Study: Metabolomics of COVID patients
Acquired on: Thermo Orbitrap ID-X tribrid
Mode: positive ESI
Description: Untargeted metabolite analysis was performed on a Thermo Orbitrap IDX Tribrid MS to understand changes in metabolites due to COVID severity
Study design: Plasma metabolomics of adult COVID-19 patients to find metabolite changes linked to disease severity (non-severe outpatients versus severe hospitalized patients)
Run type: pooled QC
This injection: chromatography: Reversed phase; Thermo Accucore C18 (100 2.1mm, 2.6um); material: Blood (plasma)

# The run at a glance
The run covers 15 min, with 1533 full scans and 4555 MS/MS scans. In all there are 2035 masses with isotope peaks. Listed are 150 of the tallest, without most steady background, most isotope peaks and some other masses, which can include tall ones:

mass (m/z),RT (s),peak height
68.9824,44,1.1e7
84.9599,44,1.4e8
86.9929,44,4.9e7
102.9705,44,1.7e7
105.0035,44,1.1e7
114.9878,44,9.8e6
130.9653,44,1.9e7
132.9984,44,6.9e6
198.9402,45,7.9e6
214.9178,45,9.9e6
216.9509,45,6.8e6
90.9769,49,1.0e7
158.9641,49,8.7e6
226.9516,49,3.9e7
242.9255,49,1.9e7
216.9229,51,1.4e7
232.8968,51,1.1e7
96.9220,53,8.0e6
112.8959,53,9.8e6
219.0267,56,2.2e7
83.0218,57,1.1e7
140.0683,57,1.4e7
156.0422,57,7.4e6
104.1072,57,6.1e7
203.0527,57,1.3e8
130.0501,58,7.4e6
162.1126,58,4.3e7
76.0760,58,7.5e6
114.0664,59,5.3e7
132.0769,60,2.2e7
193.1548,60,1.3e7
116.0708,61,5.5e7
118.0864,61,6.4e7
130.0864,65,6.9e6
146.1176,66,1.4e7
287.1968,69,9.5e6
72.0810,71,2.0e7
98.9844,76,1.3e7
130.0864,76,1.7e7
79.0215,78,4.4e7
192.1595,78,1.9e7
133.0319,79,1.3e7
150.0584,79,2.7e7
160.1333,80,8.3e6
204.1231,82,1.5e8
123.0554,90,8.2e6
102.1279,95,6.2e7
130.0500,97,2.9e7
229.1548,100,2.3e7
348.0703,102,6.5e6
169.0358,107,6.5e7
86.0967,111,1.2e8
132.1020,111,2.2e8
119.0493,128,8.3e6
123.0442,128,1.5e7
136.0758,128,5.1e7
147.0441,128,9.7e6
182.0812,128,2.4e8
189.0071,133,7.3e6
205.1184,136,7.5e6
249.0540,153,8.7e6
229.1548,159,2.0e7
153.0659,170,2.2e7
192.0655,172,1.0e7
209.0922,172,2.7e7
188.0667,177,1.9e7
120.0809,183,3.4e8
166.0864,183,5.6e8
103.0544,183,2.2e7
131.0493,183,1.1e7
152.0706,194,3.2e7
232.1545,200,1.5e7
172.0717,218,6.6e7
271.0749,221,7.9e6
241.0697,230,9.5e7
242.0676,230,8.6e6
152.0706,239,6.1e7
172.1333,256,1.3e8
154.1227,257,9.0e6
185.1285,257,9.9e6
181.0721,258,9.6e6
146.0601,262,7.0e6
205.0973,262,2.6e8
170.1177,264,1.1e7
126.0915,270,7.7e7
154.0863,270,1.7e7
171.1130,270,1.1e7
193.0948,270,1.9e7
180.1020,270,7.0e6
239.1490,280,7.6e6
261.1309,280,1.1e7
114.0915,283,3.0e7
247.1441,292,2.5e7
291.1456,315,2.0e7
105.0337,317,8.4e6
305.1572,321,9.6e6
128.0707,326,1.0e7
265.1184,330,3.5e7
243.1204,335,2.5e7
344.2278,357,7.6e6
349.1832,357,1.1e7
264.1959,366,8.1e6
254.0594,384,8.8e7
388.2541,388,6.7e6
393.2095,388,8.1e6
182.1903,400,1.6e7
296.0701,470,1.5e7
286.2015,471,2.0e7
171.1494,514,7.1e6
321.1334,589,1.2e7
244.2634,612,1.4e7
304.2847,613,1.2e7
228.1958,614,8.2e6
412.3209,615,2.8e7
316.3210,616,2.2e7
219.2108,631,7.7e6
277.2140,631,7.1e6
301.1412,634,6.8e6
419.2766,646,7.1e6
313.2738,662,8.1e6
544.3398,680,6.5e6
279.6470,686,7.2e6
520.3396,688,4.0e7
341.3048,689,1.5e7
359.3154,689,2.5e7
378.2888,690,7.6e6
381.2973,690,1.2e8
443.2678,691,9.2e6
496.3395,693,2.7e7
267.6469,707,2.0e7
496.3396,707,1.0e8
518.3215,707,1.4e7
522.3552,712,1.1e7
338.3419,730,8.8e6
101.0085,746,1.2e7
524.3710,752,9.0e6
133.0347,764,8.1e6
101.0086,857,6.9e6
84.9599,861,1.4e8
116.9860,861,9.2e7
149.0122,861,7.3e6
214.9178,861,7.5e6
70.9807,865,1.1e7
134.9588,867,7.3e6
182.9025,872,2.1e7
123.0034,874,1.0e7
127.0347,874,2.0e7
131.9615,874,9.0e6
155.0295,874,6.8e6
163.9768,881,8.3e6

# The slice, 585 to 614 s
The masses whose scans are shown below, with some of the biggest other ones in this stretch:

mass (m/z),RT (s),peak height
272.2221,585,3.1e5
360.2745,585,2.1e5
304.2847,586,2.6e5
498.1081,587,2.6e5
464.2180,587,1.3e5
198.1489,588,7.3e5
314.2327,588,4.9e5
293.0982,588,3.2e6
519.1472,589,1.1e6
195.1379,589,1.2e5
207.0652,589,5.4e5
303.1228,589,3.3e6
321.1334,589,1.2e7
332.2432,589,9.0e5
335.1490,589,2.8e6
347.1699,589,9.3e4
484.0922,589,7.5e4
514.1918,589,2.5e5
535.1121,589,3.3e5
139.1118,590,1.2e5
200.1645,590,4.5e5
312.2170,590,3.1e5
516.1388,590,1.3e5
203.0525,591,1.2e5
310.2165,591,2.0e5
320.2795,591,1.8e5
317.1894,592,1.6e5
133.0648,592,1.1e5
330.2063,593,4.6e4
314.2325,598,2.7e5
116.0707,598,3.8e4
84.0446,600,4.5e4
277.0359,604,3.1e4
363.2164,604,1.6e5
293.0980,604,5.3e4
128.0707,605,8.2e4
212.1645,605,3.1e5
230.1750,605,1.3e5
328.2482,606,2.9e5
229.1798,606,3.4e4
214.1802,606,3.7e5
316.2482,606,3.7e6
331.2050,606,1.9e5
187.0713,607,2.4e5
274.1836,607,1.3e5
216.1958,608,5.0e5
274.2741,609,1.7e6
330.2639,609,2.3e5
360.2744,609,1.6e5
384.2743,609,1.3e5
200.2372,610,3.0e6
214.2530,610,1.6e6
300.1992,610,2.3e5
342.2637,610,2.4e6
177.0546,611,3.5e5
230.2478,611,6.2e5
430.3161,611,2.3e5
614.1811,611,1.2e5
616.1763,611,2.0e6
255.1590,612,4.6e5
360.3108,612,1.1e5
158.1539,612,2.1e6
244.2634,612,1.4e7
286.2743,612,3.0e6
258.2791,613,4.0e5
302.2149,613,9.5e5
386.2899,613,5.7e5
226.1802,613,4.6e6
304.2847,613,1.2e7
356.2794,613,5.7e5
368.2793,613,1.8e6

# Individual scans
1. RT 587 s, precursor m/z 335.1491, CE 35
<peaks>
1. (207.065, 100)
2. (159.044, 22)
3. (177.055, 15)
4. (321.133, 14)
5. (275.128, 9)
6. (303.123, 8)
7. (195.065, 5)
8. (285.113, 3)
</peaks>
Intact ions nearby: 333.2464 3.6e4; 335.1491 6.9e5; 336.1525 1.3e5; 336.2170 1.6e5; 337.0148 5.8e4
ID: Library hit: COC(=O)CCC(C)=CCc1c(O)c2c(c(C)c1OC)COC2=O; C18H22O6; [M+H]+.
Peak formulas, by exact mass: 321.133 C17H21O6+ (loss of CH2); 303.123 C17H19O5+ (loss of CH4O); 285.113 C17H17O4+; 275.128 C16H19O4+ (piece *CCC(C)=CCc1c(O)c2c(c(C)c1OC)COC2=O); 207.065 C11H11O4+ (piece *Cc1c(O)c2c(c(C)c1OC)COC2=O); 195.065 C10H11O4+ (piece *c1c(O)c2c(c(C)c1OC)COC2=O); 177.055 C10H9O3+; 159.044 C10H7O2+

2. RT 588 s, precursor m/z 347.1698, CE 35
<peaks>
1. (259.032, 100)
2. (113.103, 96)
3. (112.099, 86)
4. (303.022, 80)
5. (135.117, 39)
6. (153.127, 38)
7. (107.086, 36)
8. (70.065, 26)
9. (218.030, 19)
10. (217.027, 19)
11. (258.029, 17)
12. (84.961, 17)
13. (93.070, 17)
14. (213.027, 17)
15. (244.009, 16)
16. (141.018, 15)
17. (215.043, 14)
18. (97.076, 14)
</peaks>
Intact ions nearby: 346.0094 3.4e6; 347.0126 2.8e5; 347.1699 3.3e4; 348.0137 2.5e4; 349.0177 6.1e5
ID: Fragments with one fitting formula: 153.127 C10H17O+, 135.117 C10H15+, 107.086 C8H11+, 97.076 C5H9N2+, 93.070 C7H9+, 70.065 C4H8N+. The spectrum may be mixed.

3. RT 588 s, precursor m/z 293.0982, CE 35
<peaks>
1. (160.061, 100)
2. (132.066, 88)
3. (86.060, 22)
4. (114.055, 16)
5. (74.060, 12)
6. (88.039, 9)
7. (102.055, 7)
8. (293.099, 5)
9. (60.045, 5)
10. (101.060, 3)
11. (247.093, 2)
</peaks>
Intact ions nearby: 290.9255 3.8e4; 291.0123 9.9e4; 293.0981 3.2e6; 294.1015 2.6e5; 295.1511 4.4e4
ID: Putatively EDTA (C10H16N2O8, [M+H]+): O=C(O)CN(CCN(CC(=O)O)CC(=O)O)CC(=O)O. Class: Carboxylic acids and derivatives.
Peak formulas, by exact mass: 293.099 precursor; 247.093 C9H15N2O6+ (loss of CH2O2); 160.061 C6H10NO4+ (piece *CCN(CC(=O)O)CC(=O)O); 132.066 C5H10NO3+; 114.055 C5H8NO2+; 102.055 C4H8NO2+; 88.039 C3H6NO2+; 86.060 C4H8NO+; 74.060 C3H8NO+; 60.045 C2H6NO+

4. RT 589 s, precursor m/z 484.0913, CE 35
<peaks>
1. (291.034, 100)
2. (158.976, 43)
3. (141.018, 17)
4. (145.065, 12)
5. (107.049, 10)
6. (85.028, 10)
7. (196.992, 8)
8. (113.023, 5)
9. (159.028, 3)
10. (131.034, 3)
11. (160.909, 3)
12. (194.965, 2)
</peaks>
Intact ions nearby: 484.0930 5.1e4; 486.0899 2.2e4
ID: Fragments with one fitting formula: 145.065 C10H9O+, 113.023 C5H5O3+, 107.049 C7H7O+, 85.028 C4H5O2+.

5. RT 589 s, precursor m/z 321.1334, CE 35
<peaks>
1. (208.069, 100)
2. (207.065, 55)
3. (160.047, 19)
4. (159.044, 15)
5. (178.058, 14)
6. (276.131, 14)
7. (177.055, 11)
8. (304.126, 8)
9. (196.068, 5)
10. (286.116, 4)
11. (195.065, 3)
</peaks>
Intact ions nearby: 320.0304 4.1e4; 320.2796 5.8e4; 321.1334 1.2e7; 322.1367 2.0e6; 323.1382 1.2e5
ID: Ion formula probably C17H21O6+. This ion alone may not settle the call. Some main peaks are unassigned, so the spectrum may be mixed.

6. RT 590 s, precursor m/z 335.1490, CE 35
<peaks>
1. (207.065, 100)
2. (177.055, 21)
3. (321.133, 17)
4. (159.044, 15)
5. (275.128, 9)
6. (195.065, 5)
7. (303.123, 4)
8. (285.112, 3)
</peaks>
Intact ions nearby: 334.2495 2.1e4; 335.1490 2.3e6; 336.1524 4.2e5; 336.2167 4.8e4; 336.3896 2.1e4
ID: C18H22O6, [M+H]+: O(C)C(=O)CCC(C)=CCc1c(O)c2c(c(C)c1OC)COC2=O or an isomer (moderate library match).
Peak formulas, by exact mass: 321.133 C17H21O6+ (loss of CH2); 303.123 C17H19O5+ (loss of CH4O); 285.112 C17H17O4+; 275.128 C16H19O4+ (loss of C2H4O2); 207.065 C11H11O4+; 195.065 C10H11O4+; 177.055 C10H9O3+; 159.044 C10H7O2+

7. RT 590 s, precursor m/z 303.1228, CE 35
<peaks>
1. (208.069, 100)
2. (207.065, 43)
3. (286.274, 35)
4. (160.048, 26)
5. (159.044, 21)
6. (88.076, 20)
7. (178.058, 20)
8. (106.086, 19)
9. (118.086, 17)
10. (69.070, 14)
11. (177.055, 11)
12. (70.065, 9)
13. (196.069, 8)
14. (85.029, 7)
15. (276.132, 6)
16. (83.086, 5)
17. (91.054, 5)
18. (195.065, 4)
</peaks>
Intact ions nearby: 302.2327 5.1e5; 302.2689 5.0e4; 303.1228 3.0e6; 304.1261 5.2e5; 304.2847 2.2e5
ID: Ion formula probably C17H19O5+. Some main peaks are unassigned, so the spectrum may be mixed.

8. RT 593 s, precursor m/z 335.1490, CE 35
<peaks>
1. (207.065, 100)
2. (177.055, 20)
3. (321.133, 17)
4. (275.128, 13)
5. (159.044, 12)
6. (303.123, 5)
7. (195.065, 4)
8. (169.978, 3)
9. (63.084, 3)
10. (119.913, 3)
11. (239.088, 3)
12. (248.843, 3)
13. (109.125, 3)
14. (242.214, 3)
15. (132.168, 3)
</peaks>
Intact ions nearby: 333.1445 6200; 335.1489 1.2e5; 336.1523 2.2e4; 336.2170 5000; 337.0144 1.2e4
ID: [M+H]+ of C18H22O6; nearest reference COC(=O)CCC(C)=CCc1c(O)c2c(c(C)c1OC)COC2=O, or a close isomer.
Peak formulas, by exact mass: 321.133 C17H21O6+ (loss of CH2); 303.123 C17H19O5+ (loss of CH4O); 275.128 C16H19O4+ (loss of C2H4O2); 207.065 C11H11O4+; 195.065 C10H11O4+; 177.055 C10H9O3+; 159.044 C10H7O2+

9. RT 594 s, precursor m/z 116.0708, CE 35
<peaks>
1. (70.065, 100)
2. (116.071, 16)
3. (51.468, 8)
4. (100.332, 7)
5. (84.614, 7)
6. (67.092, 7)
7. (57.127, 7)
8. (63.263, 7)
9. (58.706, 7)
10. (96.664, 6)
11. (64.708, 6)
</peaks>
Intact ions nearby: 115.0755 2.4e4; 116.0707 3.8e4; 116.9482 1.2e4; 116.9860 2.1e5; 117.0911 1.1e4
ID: C5H10NO2+; most likely C5H9NO2 as [M+H]+. No structure assigned. Likely class: Carboxylic acids and derivatives. This scan alone may not settle the call.
Peak formulas, by exact mass: 116.071 precursor; 70.065 C4H8N+ (loss of CH2O2)
Possible structures for C5H9NO2 [M+H]+ (probability): Proline, O=C(O)C1CCCN1 29%; Allylglycine, C=CCC(N)C(=O)O 3%; other 68%

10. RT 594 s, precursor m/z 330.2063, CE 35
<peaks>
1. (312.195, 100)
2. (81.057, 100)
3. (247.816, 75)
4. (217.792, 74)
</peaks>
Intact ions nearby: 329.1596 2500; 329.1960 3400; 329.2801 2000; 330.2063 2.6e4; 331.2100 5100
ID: The ion is C20H28NO3+.
Peak formulas, by exact mass: 312.195 C20H26NO2+ (loss of H2O)
Possible structures for C20H27NO3 [M+H]+ (probability): Hetisine, C=C1CC23CC4C5C6(C)CC(O)CC57C(C2C(O)C1C(O)C37)N4C6 8%; Pseudokobusine, C=C1C2CC3C4N5CC6(C)CCCC47C(C2O)C3(CC5(O)C67)C1O 5%; other 87%

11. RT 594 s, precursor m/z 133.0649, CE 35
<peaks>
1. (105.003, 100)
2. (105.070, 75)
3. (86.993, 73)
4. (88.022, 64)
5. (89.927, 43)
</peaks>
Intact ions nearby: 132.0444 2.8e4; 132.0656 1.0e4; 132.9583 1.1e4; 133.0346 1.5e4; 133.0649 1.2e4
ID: Ion formula probably C9H9O+. Some main peaks are unassigned, so the spectrum may be mixed. The spectrum may be mixed.

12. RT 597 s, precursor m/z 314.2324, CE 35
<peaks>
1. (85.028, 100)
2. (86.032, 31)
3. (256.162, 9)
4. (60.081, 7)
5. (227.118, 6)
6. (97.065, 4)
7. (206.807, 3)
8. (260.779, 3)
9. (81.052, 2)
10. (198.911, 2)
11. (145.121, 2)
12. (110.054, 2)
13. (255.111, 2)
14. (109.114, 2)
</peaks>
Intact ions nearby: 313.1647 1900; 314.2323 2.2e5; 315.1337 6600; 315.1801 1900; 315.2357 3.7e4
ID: Ion formula probably C17H32NO4+. This ion alone may not settle the call.
Peak formulas, by exact mass: 85.028 C4H5O2+; 60.081 C3H10N+

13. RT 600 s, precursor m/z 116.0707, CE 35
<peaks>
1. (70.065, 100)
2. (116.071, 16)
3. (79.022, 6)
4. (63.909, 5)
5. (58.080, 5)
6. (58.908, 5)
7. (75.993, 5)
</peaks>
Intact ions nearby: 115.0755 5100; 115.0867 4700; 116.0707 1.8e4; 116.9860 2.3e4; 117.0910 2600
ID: C5H10NO2+; most likely C5H9NO2 as [M+H]+. No structure assigned. Likely class: Carboxylic acids and derivatives.
Peak formulas, by exact mass: 116.071 precursor; 70.065 C4H8N+ (loss of CH2O2)
Possible structures for C5H9NO2 [M+H]+ (probability): Proline, O=C(O)C1CCCN1 39%; Allylglycine, C=CCC(N)C(=O)O 4%; other 57%

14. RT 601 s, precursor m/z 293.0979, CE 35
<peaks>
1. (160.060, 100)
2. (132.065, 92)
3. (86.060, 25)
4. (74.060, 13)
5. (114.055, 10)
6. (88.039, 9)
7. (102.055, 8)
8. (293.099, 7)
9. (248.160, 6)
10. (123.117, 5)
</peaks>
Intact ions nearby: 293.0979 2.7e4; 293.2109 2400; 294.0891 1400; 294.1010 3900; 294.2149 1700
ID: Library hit: EDTA; C10H16N2O8; [M+H]+; O=C(O)CN(CCN(CC(=O)O)CC(=O)O)CC(=O)O. No standard was run, so an isomer is possible. Class: Organic acids and derivatives / Carboxylic acids and derivatives.
Peak formulas, by exact mass: 293.099 precursor; 160.060 C6H10NO4+ (piece *CCN(CC(=O)O)CC(=O)O); 132.065 C5H10NO3+; 114.055 C5H8NO2+; 102.055 C4H8NO2+; 88.039 C3H6NO2+; 86.060 C4H8NO+; 74.060 C3H8NO+

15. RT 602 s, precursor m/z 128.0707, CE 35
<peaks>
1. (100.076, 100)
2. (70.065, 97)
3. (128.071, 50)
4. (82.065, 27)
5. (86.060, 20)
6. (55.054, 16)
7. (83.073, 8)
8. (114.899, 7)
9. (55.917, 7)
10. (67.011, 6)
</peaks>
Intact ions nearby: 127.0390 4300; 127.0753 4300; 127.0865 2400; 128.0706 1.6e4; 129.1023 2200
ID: The ion is C6H10NO2+.
Peak formulas, by exact mass: 128.071 precursor; 100.076 C5H10NO+ (loss of CO); 86.060 C4H8NO+ (loss of C2H2O); 82.065 C5H8N+ (loss of CH2O2); 70.065 C4H8N+ (loss of C2H2O2); 55.054 C4H7+ (loss of C2H3NO2)
Possible structures for C6H9NO2 [M+H]+ (probability): 5,6,7,7a-tetrahydro-3H-pyrrolo[1,2-c][1,3]oxazol-1-one, O=C1OCN2CCCC12 21%; other 79%

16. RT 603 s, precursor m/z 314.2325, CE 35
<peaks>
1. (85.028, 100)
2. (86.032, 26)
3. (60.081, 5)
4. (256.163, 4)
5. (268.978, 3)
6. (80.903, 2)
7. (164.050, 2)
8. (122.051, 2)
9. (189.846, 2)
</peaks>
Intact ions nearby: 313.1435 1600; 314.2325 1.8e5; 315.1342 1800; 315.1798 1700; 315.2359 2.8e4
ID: The ion is C17H32NO4+. Likely class: Fatty Acyls.
Peak formulas, by exact mass: 85.028 C4H5O2+; 60.081 C3H10N+

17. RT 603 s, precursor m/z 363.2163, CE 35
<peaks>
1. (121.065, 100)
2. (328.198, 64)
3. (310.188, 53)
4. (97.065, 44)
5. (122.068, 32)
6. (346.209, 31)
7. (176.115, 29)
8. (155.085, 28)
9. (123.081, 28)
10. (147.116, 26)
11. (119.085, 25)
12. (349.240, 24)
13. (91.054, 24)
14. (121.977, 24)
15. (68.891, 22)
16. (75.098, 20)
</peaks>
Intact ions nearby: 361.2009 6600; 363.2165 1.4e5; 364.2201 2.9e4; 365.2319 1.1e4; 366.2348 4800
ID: Tentatively Hydrocortisone, CC12CCC(=O)C=C1CCC1C2C(O)CC2(C)C1CCC2(O)C(=O)CO or a related isomer (C21H30O5, [M+H]+). Some main peaks are unassigned, so the spectrum may be mixed.

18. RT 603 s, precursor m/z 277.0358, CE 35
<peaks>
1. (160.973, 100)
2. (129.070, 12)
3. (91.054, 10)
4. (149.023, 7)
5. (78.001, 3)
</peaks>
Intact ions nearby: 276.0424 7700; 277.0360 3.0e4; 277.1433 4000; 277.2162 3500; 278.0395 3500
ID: Likely inorganic or metal-containing ion.

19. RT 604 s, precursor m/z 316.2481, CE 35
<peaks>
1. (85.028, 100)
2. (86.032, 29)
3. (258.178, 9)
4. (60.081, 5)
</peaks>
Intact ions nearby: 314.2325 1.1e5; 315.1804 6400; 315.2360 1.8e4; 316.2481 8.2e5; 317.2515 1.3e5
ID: The ion is C17H34NO4+. This scan alone may not settle the call.
Peak formulas, by exact mass: 85.028 C4H5O2+; 60.081 C3H10N+

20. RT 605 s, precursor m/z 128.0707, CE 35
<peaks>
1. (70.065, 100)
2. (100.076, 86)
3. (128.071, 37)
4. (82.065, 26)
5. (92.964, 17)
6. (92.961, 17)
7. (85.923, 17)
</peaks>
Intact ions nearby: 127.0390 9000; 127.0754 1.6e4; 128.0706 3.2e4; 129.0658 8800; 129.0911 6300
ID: The ion is C6H10NO2+.
Peak formulas, by exact mass: 128.071 precursor; 100.076 C5H10NO+ (loss of CO); 82.065 C5H8N+ (loss of CH2O2); 70.065 C4H8N+ (loss of C2H2O2)
Possible structures for C6H9NO2 [M+H]+ (probability): 5,6,7,7a-tetrahydro-3H-pyrrolo[1,2-c][1,3]oxazol-1-one, O=C1OCN2CCCC12 21%; other 79%

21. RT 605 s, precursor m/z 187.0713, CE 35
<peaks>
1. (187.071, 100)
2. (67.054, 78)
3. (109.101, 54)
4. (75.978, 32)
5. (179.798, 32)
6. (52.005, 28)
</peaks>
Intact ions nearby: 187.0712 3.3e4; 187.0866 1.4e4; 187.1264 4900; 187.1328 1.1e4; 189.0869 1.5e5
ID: The ion is C7H11N2O4+. This scan alone may not settle the call. The spectrum may be mixed.

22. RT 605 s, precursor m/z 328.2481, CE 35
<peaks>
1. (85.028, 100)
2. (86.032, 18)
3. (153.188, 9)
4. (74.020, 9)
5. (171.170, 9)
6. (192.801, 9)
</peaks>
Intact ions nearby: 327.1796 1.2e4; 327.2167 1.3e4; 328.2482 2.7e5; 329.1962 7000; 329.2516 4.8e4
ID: Ion formula probably C18H34NO4+.
Peak formulas, by exact mass: 85.028 C4H5O2+

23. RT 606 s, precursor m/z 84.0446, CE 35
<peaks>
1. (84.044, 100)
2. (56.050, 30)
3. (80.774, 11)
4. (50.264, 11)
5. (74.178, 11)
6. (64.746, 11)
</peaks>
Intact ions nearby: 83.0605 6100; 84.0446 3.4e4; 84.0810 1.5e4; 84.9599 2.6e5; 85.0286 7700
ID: The ion is C4H6NO+. This ion alone may not settle the call.

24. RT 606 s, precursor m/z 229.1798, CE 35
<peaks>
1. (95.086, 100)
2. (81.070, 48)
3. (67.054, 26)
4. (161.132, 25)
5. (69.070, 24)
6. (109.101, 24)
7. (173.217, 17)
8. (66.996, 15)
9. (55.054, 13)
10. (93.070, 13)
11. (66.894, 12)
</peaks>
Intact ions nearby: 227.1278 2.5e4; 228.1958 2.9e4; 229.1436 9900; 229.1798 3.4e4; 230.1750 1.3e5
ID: C13H25O3+; most likely C13H24O3 as [M+H]+. No structure assigned.
Peak formulas, by exact mass: 161.132 C12H17+; 109.101 C8H13+; 95.086 C7H11+; 93.070 C7H9+; 81.070 C6H9+; 69.070 C5H9+; 67.054 C5H7+; 55.054 C4H7+

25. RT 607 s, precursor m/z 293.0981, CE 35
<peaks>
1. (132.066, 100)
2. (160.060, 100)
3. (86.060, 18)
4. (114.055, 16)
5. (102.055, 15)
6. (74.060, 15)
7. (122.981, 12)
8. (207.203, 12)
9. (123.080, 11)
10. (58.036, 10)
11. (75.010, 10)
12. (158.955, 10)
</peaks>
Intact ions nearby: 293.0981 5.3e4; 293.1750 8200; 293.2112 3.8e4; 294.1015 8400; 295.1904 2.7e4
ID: Likely EDTA, O=C(O)CN(CCN(CC(=O)O)CC(=O)O)CC(=O)O (C10H16N2O8, [M+H]+). Likely class: Carboxylic acids and derivatives.
Peak formulas, by exact mass: 160.060 C6H10NO4+ (piece *CCN(CC(=O)O)CC(=O)O); 132.066 C5H10NO3+; 123.080 C8H11O+; 114.055 C5H8NO2+; 102.055 C4H8NO2+; 86.060 C4H8NO+; 74.060 C3H8NO+
Possible structures for C10H16N2O8 [M+H]+ (probability): EDTA, O=C(O)CN(CCN(CC(=O)O)CC(=O)O)CC(=O)O 70%; other 30%

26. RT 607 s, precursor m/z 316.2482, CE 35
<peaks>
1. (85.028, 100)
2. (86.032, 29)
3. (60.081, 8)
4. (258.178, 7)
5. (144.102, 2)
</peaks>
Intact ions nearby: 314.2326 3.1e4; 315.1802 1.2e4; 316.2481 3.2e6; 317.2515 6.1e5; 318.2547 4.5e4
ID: Lipid CAR 10:0 (C17H33NO4, [M+H]+), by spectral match. The spectrum gives chain length, not branching or attachment site. Class: acylcarnitine.
Peak formulas, by exact mass: 144.102 C7H14NO2+; 85.028 C4H5O2+; 60.081 C3H10N+

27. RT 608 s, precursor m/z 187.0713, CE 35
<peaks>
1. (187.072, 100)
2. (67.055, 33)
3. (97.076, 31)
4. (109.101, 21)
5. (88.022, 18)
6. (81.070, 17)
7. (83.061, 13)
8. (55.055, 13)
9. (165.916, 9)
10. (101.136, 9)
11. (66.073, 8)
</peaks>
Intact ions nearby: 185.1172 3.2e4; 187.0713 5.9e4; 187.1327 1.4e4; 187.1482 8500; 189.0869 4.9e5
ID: Ion formula probably C7H11N2O4+.
Peak formulas, by exact mass: 187.072 precursor; 97.076 C5H9N2+ (loss of C2H2O4); 83.061 C4H7N2+; 81.070 C6H9+; 67.055 C5H7+; 55.055 C4H7+

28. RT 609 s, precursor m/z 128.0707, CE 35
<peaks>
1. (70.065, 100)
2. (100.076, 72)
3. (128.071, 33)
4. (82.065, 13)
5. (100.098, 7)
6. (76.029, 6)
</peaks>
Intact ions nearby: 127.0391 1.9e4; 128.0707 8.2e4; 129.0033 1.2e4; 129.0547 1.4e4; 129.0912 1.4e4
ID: The ion is C6H10NO2+.
Peak formulas, by exact mass: 128.071 precursor; 100.076 C5H10NO+ (loss of CO); 82.065 C5H8N+ (loss of CH2O2); 70.065 C4H8N+ (loss of C2H2O2)
Possible structures for C6H9NO2 [M+H]+ (probability): 5,6,7,7a-tetrahydro-3H-pyrrolo[1,2-c][1,3]oxazol-1-one, O=C1OCN2CCCC12 21%; other 79%

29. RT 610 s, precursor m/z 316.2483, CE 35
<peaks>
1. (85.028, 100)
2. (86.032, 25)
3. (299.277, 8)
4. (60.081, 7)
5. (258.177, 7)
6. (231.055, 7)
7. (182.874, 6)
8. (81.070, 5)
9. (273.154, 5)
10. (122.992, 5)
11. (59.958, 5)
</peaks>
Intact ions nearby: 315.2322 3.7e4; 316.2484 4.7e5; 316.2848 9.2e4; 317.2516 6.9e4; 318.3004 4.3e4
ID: The ion is C17H34NO4+. This scan alone may not settle the call.
Peak formulas, by exact mass: 85.028 C4H5O2+; 81.070 C6H9+; 60.081 C3H10N+

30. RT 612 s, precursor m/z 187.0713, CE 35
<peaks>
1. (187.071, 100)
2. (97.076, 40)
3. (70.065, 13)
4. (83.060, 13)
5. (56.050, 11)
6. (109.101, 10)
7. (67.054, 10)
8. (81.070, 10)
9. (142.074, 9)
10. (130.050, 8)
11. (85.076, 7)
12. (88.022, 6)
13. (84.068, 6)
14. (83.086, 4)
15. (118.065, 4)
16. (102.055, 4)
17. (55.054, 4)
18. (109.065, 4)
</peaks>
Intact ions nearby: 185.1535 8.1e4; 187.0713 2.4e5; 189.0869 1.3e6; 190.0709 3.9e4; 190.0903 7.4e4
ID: The ion is C7H11N2O4+. Likely class: Carboxylic acids and derivatives.
Peak formulas, by exact mass: 187.071 precursor; 130.050 C5H8NO3+ (loss of C2H3NO); 102.055 C4H8NO2+ (loss of C3H3NO2); 97.076 C5H9N2+ (loss of C2H2O4); 85.076 C4H9N2+; 83.086 C6H11+; 83.060 C4H7N2+; 81.070 C6H9+; 70.065 C4H8N+; 67.054 C5H7+; 56.050 C3H6N+; 55.054 C4H7+

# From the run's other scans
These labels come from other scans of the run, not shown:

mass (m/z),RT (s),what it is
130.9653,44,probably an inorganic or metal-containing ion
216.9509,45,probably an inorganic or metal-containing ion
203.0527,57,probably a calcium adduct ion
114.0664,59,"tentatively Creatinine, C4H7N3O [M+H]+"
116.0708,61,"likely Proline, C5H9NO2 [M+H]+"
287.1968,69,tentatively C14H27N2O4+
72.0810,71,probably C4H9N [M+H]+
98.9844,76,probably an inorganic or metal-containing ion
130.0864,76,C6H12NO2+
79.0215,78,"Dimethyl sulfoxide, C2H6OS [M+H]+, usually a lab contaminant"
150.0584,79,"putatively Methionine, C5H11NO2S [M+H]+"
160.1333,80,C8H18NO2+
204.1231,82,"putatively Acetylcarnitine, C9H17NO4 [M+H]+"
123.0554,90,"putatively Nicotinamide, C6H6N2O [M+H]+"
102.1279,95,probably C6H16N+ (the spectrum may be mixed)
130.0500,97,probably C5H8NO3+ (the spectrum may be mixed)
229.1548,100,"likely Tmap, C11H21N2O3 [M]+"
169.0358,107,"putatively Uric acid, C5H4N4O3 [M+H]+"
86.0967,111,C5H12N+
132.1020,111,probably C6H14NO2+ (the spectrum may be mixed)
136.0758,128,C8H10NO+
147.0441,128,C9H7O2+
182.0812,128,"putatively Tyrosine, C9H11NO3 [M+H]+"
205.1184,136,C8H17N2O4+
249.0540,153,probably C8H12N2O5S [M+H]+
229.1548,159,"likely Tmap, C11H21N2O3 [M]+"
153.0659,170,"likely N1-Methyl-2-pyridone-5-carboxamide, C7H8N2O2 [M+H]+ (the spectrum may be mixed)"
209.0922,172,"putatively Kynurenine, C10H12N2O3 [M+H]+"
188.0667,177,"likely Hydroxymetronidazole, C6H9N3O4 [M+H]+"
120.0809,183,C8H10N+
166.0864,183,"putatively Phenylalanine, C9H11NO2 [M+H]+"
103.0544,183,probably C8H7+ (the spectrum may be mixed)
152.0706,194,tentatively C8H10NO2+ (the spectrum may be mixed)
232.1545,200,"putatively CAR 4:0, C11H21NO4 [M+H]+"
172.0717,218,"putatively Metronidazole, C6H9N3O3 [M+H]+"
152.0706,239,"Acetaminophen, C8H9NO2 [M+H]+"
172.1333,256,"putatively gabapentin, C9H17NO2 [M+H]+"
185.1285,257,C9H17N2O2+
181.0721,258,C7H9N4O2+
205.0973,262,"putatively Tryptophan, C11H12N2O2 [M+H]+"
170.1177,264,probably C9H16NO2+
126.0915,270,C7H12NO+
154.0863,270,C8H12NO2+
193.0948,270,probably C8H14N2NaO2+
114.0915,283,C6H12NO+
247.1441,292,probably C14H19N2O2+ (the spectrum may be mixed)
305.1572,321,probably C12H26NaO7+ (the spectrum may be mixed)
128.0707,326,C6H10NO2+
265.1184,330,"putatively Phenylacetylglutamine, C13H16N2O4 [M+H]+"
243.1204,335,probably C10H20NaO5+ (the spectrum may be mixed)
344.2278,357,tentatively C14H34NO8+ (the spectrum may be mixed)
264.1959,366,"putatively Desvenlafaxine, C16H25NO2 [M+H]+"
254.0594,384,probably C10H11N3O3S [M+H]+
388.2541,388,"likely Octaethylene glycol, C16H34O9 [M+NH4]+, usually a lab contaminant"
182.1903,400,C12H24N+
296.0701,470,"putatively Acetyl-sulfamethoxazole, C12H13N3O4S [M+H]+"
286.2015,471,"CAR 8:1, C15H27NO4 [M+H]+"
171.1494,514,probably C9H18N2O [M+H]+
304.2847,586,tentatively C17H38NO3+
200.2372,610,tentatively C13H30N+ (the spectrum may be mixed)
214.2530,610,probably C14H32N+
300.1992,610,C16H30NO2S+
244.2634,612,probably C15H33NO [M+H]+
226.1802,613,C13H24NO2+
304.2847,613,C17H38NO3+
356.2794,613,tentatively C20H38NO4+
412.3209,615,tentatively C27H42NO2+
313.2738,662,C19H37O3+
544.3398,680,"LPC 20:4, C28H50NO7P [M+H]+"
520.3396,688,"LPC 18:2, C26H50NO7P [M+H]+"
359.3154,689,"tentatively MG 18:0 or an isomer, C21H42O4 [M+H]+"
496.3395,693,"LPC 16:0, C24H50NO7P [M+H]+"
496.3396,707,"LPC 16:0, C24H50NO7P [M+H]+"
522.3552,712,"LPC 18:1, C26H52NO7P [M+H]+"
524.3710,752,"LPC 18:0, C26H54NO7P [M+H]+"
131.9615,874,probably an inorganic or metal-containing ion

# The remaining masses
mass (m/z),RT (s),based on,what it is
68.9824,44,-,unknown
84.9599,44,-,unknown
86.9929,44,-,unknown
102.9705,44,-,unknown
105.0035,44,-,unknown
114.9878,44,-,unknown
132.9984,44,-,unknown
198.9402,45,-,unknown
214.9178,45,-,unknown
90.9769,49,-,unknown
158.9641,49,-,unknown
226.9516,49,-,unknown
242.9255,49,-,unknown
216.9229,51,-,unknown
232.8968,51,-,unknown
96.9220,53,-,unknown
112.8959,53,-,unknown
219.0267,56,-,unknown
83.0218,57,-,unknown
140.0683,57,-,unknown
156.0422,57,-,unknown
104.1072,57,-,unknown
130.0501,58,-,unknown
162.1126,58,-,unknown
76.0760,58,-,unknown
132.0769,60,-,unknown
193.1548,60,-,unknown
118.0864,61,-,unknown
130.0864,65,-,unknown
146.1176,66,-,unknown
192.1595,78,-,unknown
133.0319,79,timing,probably [M+H-NH3]+ of the molecule that gives 150.0584 (putatively Methionine)
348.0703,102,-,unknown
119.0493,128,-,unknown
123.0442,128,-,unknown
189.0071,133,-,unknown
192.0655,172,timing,probably [M+H-NH3]+ of the molecule that gives 209.0922 (putatively Kynurenine)
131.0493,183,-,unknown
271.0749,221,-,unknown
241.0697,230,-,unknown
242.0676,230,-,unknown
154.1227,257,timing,probably [M+H-H2O]+ of the molecule that gives 172.1333 (putatively gabapentin)
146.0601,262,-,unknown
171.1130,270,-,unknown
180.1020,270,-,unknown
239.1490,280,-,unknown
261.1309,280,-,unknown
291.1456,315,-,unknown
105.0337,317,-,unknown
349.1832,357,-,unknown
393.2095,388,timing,"probably [M+Na]+ of the molecule that gives 388.2541 (likely Octaethylene glycol), usually a lab contaminant"
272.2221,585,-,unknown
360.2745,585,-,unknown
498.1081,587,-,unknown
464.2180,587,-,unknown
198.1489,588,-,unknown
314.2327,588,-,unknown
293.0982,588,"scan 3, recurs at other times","putatively EDTA, C10H16N2O8 [M+H]+, usually a lab contaminant (perhaps background, or a peak's tail)"
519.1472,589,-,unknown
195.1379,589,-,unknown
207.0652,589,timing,probably an in-source fragment of the molecule that gives 335.1490 (putatively COC(=O)CCC(C)=CCc1c(O)c2c(c(C)c1OC)COC2=O)
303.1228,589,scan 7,tentatively C17H19O5+ (the spectrum may be mixed)
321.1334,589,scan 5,tentatively C17H21O6+ (the spectrum may be mixed)
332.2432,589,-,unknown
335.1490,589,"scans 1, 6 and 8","putatively COC(=O)CCC(C)=CCc1c(O)c2c(c(C)c1OC)COC2=O, C18H22O6 [M+H]+"
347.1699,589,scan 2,unknown
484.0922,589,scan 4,unknown
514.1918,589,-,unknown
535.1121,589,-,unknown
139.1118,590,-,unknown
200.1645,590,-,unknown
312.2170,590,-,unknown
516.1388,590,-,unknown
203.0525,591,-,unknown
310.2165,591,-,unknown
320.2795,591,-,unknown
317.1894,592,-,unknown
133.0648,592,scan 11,tentatively C9H9O+ (the spectrum may be mixed)
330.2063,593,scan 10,C20H28NO3+
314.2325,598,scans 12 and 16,tentatively C17H32NO4+
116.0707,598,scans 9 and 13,probably C5H9NO2 [M+H]+
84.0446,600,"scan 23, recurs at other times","probably C4H6NO+ (perhaps background, or a peak's tail)"
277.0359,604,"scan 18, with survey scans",probably an isotope peak of 275.0389
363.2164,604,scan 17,"tentatively Hydrocortisone or an isomer, C21H30O5 [M+H]+ (the spectrum may be mixed)"
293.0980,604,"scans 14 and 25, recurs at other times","putatively EDTA, C10H16N2O8 [M+H]+, usually a lab contaminant (perhaps background, or a peak's tail)"
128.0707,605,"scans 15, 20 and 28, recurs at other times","C6H10NO2+ (perhaps background, or a peak's tail)"
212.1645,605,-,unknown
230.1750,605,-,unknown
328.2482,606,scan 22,tentatively C18H34NO4+
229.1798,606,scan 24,probably C13H24O3 [M+H]+
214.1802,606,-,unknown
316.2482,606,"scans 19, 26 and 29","putatively CAR 10:0, C17H33NO4 [M+H]+"
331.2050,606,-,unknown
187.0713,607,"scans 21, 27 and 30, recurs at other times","probably C7H11N2O4+ (the spectrum may be mixed) (perhaps background, or a peak's tail)"
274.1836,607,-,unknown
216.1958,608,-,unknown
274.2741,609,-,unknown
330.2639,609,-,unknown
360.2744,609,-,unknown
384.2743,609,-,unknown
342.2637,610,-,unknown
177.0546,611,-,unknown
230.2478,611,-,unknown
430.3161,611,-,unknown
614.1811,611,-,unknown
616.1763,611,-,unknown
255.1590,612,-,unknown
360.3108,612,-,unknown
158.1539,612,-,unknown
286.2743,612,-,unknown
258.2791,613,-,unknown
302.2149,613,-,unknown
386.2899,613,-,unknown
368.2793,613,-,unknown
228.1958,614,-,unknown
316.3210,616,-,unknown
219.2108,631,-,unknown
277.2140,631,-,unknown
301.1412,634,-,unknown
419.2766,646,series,"probably a PEG-type polymer or detergent, in a series with steps of C2H4O"
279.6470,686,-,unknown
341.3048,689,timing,probably [M+H-H2O]+ of the molecule that gives 359.3154 (tentatively MG 18:0 or an isomer)
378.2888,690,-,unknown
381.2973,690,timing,probably [M+Na]+ of the molecule that gives 359.3154 (tentatively MG 18:0 or an isomer)
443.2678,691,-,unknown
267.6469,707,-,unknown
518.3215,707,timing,probably [M+Na]+ of the molecule that gives 496.3396 (LPC 16:0)
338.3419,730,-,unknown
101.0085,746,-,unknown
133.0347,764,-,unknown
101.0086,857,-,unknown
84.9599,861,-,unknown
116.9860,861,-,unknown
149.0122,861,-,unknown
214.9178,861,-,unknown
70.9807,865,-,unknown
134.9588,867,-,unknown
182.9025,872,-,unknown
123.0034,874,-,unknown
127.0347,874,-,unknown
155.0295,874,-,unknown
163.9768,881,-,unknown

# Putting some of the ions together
- At 79 s, 2 masses probably come from one molecule, putatively Methionine (C5H11NO2S): 150.0584 [M+H]+ and 133.0319 [M+H-NH3]+.
- At 172 s, 2 masses probably come from one molecule, putatively Kynurenine (C10H12N2O3): 209.0922 [M+H]+ and 192.0655 [M+H-NH3]+.
- At 256 s, 2 masses probably come from one molecule, putatively gabapentin (C9H17NO2): 172.1333 [M+H]+ and 154.1227 [M+H-H2O]+.
- At 388 s, 2 masses probably come from one molecule, likely Octaethylene glycol (C16H34O9), usually a lab contaminant: 388.2541 [M+NH4]+ and 393.2095 [M+Na]+.
- At 589 s, 2 masses probably come from one molecule, putatively COC(=O)CCC(C)=CCc1c(O)c2c(c(C)c1OC)COC2=O (C18H22O6): 335.1490 [M+H]+ and 207.0652 fragment.
- At 689 s, 3 masses probably come from one molecule, tentatively MG 18:0 or an isomer (C21H42O4): 359.3154 [M+H]+, 381.2973 [M+Na]+ and 341.3048 [M+H-H2O]+.
- At 707 s, 2 masses probably come from one molecule, LPC 16:0 (C24H50NO7P): 496.3396 [M+H]+ and 518.3215 [M+Na]+.